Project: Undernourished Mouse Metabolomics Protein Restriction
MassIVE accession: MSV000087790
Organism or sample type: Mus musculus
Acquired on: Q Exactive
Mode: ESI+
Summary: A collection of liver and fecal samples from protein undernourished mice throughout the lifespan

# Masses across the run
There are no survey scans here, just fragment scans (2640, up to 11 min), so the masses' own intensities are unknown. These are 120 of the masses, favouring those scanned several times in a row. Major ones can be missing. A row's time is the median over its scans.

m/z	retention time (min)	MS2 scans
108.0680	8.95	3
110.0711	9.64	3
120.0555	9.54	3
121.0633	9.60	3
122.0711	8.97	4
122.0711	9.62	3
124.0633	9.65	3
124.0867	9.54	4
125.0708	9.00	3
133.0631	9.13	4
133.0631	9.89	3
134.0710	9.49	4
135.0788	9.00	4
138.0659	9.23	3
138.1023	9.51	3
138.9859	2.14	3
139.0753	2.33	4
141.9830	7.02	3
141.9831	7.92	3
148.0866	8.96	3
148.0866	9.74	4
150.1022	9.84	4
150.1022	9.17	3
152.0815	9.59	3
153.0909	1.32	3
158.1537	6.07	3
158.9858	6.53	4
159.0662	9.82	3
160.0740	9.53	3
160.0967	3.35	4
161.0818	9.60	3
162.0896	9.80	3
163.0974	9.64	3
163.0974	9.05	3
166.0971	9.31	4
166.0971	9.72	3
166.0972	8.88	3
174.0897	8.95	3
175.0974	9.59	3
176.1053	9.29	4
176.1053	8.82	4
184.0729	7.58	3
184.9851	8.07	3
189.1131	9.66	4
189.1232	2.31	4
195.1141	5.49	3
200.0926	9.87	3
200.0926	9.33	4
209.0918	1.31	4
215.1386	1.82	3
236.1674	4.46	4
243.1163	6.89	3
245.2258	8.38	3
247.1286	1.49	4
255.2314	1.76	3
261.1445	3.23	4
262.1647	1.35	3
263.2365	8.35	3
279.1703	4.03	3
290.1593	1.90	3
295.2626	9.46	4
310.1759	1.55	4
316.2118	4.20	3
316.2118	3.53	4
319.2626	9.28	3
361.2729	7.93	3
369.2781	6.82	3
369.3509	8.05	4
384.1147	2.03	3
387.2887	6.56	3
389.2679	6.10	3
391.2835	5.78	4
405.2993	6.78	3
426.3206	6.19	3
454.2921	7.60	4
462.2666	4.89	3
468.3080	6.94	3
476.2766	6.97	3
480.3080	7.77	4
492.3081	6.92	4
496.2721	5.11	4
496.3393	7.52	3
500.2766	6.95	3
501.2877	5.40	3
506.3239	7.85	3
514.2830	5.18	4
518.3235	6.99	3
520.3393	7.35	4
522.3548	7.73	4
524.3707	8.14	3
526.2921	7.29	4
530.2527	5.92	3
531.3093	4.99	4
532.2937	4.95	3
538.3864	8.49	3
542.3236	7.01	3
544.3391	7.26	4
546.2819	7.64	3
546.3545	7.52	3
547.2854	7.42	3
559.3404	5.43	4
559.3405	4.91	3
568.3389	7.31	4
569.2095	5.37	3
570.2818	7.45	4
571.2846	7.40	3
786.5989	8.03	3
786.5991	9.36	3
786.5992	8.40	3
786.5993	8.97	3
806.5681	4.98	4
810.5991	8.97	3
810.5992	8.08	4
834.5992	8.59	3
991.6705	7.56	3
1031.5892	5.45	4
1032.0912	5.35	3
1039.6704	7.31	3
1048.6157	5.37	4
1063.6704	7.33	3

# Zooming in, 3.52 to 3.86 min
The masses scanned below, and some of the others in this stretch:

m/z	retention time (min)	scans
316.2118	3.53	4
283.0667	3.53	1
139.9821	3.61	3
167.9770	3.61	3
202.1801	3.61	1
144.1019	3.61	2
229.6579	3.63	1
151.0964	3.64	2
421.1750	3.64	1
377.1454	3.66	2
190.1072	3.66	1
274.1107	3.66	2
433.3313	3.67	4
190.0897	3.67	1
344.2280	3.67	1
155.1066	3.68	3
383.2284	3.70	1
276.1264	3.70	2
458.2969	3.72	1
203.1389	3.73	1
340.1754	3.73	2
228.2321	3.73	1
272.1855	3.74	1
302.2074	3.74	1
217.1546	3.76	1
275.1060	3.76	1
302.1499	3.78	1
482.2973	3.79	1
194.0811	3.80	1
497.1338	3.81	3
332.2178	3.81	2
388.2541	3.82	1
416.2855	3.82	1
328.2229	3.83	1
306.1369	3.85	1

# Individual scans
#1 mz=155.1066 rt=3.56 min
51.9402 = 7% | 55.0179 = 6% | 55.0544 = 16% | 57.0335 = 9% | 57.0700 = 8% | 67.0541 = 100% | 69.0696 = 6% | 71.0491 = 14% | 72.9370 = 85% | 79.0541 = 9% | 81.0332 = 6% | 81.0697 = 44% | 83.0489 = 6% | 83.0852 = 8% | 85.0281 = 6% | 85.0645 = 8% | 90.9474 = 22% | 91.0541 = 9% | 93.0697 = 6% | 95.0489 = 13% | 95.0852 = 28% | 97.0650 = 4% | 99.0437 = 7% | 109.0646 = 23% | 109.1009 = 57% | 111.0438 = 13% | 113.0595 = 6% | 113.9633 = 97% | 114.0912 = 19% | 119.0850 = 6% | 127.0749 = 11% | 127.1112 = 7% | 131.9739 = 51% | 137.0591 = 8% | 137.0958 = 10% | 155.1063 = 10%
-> Likely formula C9H14O2 ([M+H]+, ion C9H15O2+).
Annotated peaks: 155.1063: precursor; 137.0958: C9H13O+; 127.1112: C8H15O+; 127.0749: C7H11O2+; 119.0850: C9H11+; 113.0595: C6H9O2+; 111.0438: C6H7O2+; 109.1009: C8H13+; 109.0646: C7H9O+; 99.0437: C5H7O2+; 97.0650: C6H9O+; 95.0852: C7H11+; 95.0489: C6H7O+; 93.0697: C7H9+; 91.0541: C7H7+; 85.0645: C5H9O+; 85.0281: C4H5O2+; 83.0852: C6H11+; 83.0489: C5H7O+; 81.0697: C6H9+; 81.0332: C5H5O+; 79.0541: C6H7+; 71.0491: C4H7O+; 69.0696: C5H9+; 67.0541: C5H7+; 57.0700: C4H9+; 57.0335: C3H5O+; 55.0544: C4H7+; 55.0179: C3H3O+

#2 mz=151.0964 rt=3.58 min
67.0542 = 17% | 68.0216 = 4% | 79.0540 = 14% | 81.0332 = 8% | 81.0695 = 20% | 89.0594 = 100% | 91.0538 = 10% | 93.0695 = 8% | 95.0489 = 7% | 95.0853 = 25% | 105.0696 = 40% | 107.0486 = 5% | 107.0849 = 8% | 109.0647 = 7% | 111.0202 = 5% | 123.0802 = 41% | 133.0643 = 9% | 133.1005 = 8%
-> [M+H]+ of C6H14O4, probably Triethylene glycol, OCCOCCOCCO. Class: Organooxygen compounds.
Annotated peaks: 89.0594: C4H9O2+ (*CCOCCO); 81.0332: C5H5O+; 79.0540: C6H7+; 67.0542: C5H7+
Possible structures for C6H14O4 [M+H]+ (probability): 79% Triethylene glycol, OCCOCCOCCO; 21% not listed

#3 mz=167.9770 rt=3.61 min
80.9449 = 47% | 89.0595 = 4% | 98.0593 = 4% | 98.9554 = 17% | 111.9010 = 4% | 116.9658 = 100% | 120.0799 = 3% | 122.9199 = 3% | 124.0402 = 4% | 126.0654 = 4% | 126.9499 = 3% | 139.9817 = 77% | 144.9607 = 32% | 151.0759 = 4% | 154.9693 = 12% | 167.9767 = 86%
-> Likely inorganic or metal-containing ion.

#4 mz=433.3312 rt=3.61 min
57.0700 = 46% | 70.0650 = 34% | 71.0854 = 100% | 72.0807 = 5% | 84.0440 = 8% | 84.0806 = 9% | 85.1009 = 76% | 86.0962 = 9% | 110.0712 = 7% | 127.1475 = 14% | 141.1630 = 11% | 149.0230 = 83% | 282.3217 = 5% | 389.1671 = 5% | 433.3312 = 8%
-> Low-mass fragments fit 141.1630 C10H21+, 127.1475 C9H19+, 110.0712 C5H8N3+, 86.0962 C5H12N+, 85.1009 C6H13+, 84.0806 C5H10N+, 84.0440 C4H6NO+, 72.0807 C4H10N+, 71.0854 C5H11+, 70.0650 C4H8N+, 57.0700 C4H9+. Possible markers: 70.0650 (proline immonium).

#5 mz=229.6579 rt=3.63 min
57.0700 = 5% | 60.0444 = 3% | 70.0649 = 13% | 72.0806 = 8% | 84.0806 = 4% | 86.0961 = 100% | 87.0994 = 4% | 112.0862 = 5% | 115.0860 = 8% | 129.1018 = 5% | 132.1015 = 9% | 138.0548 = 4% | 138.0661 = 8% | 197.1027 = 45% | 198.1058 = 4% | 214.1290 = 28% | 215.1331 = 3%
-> Unknown.

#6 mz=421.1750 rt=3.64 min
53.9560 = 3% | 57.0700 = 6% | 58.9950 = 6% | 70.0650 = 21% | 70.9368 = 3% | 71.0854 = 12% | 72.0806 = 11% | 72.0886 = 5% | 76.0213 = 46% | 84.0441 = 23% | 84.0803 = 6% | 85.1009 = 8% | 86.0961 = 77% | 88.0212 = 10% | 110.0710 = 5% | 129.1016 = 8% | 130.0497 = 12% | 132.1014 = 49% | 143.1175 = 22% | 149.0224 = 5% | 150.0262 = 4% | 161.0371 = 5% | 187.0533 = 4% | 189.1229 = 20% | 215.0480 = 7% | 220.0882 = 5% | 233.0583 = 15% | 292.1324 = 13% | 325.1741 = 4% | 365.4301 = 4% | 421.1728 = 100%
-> Mass differences fit C5H7NO3 to 292.1324. Low-mass fragments fit 143.1175 C7H15N2O+, 132.1014 C6H14NO2+, 130.0497 C5H8NO3+, 129.1016 C6H13N2O+, 110.0710 C5H8N3+, 86.0961 C5H12N+, 85.1009 C6H13+, 84.0803 C5H10N+, 84.0441 C4H6NO+, 72.0806 C4H10N+, 71.0854 C5H11+, 70.0650 C4H8N+, 57.0700 C4H9+. Possible markers: 86.0961 (leucine or isoleucine immonium), 84.0441 (glutamate or glutamine fragment), 70.0650 (proline immonium). Candidate ion formulas, none certain: C16H29N4O7S+ 0.16.

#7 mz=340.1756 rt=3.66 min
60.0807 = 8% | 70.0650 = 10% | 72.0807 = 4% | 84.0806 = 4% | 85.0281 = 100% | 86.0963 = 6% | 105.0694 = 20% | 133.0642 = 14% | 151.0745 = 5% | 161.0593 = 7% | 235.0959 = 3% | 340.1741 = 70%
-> Ion formula probably C17H26NO6+.
Annotated peaks: 340.1741: precursor; 161.0593: C10H9O2+; 151.0745: C9H11O2+; 133.0642: C9H9O+; 105.0694: C8H9+; 86.0963: C5H12N+; 85.0281: C4H5O2+; 72.0807: C4H10N+; 70.0650: C4H8N+; 60.0807: C3H10N+

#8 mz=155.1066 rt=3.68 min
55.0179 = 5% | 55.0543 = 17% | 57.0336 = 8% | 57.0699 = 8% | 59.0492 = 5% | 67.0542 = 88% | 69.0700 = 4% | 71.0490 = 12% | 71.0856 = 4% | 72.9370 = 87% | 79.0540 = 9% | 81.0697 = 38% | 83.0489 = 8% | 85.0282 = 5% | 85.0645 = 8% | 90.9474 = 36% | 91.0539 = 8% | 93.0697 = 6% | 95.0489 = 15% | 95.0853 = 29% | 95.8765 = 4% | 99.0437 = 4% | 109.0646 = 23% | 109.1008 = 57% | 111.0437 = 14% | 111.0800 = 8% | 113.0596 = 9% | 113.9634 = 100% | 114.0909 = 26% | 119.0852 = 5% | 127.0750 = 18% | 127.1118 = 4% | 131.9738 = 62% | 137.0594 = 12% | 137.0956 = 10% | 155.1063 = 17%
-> Likely formula C9H14O2 ([M+H]+, ion C9H15O2+).

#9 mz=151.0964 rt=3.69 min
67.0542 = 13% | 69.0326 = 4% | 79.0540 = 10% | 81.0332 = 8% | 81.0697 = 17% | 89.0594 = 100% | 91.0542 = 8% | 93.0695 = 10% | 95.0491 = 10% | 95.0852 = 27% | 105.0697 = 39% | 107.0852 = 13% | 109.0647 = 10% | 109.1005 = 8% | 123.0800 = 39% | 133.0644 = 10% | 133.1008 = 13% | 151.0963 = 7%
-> [M+H]+ of C6H14O4, probably Triethylene glycol, OCCOCCOCCO.

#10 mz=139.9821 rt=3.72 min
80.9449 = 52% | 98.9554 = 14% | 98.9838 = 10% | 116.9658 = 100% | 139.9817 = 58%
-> Likely inorganic or metal-containing ion.

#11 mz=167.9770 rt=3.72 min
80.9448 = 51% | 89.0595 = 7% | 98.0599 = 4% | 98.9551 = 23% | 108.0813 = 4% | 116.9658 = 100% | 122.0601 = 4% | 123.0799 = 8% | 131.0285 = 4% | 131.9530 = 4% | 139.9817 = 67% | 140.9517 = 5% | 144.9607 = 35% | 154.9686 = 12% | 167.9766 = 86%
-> Likely inorganic or metal-containing ion.

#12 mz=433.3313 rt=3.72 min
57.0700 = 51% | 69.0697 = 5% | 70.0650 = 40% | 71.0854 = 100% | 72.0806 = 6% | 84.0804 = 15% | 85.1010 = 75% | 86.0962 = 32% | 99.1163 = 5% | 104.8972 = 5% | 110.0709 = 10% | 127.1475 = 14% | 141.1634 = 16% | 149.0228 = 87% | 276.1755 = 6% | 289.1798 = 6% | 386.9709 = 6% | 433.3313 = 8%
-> Low-mass fragments fit 141.1634 C10H21+, 127.1475 C9H19+, 110.0709 C5H8N3+, 99.1163 C7H15+, 86.0962 C5H12N+, 85.1010 C6H13+, 84.0804 C5H10N+, 72.0806 C4H10N+, 71.0854 C5H11+, 70.0650 C4H8N+, 57.0700 C4H9+. Possible markers: 86.0962 (leucine or isoleucine immonium), 70.0650 (proline immonium).

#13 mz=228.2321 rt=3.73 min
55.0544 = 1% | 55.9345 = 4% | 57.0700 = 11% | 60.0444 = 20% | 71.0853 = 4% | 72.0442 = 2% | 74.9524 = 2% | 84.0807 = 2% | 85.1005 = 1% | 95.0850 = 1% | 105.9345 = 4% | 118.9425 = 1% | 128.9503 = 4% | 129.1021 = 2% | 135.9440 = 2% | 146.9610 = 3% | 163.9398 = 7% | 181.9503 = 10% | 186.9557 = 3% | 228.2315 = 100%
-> [M+H]+ of C14H29NO; a weak lead is N-dodecylacetamide, CCCCCCCCCCCCNC(C)=O or something close to it.

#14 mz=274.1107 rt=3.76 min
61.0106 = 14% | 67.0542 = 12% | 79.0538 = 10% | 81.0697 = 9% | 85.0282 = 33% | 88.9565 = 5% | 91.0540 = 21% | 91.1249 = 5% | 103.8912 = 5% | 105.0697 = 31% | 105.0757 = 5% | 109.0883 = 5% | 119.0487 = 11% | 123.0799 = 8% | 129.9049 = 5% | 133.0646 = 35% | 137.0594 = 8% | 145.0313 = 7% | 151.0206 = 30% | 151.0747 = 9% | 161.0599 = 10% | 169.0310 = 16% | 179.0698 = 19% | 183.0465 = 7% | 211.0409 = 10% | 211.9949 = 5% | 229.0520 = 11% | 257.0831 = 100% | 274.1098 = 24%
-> Ion formula probably C12H20NO4S+.
Annotated peaks: 274.1098: precursor; 257.0831: C12H17O4S+; 229.0520: C10H13O4S+; 211.0409: C10H11O3S+; 183.0465: C9H11O2S+; 179.0698: C10H11O3+; 169.0310: C8H9O2S+; 161.0599: C10H9O2+; 151.0747: C9H11O2+; 145.0313: C6H9O2S+; 137.0594: C8H9O2+; 133.0646: C9H9O+; 123.0799: C8H11O+; 119.0487: C8H7O+; 105.0697: C8H9+; 91.0540: C7H7+; 85.0282: C4H5O2+; 81.0697: C6H9+; 79.0538: C6H7+; 67.0542: C5H7+; 61.0106: C2H5S+

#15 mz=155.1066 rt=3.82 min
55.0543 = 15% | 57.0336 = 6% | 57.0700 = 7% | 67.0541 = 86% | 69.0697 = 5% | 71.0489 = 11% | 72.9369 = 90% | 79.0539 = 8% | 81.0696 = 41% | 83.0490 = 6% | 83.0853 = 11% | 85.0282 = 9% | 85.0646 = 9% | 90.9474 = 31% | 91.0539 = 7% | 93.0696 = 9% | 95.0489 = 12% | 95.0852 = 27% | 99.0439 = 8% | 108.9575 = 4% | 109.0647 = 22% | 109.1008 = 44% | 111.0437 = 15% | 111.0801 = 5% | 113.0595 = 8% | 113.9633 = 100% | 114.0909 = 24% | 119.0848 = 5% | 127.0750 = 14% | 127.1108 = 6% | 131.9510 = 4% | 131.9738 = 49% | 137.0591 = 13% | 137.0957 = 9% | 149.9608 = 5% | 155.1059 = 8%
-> Likely formula C9H14O2 ([M+H]+, ion C9H15O2+).

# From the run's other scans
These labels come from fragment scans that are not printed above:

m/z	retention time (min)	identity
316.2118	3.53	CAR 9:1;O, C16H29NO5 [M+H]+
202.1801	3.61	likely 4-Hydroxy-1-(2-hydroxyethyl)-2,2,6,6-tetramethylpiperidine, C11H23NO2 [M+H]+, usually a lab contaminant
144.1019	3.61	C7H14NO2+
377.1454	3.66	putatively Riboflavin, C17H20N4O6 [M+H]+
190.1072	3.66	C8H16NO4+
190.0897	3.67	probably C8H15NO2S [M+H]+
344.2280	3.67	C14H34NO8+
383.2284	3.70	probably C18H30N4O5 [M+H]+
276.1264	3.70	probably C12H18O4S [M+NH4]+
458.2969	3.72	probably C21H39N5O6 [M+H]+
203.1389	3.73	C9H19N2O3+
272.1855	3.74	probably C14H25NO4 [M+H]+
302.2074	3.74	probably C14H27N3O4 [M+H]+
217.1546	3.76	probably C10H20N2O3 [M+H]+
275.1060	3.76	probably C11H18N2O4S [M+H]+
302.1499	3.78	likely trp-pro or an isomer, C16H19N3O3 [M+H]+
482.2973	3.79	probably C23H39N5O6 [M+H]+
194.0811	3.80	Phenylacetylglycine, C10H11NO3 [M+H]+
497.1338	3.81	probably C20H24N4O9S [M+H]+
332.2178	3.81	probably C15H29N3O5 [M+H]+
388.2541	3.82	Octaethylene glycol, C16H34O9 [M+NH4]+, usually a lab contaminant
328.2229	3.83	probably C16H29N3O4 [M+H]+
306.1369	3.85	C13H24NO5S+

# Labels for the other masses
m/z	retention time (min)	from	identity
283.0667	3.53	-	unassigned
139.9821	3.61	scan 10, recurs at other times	probably an inorganic or metal-containing ion (perhaps background, or a peak's tail)
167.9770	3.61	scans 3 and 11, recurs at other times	probably an inorganic or metal-containing ion (perhaps background, or a peak's tail)
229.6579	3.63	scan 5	unassigned
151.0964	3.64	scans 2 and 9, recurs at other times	likely Triethylene glycol, C6H14O4 [M+H]+, usually a lab contaminant (perhaps background, or a peak's tail)
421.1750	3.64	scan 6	unassigned
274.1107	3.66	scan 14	tentatively C12H20NO4S+
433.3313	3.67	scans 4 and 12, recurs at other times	unassigned (perhaps background, or a peak's tail)
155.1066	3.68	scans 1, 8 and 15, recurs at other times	probably C9H14O2 [M+H]+ (perhaps background, or a peak's tail)
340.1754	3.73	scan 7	tentatively C17H26NO6+
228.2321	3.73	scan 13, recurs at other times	tentatively N-dodecylacetamide or an isomer, C14H29NO [M+H]+, usually a lab contaminant (perhaps background, or a peak's tail)
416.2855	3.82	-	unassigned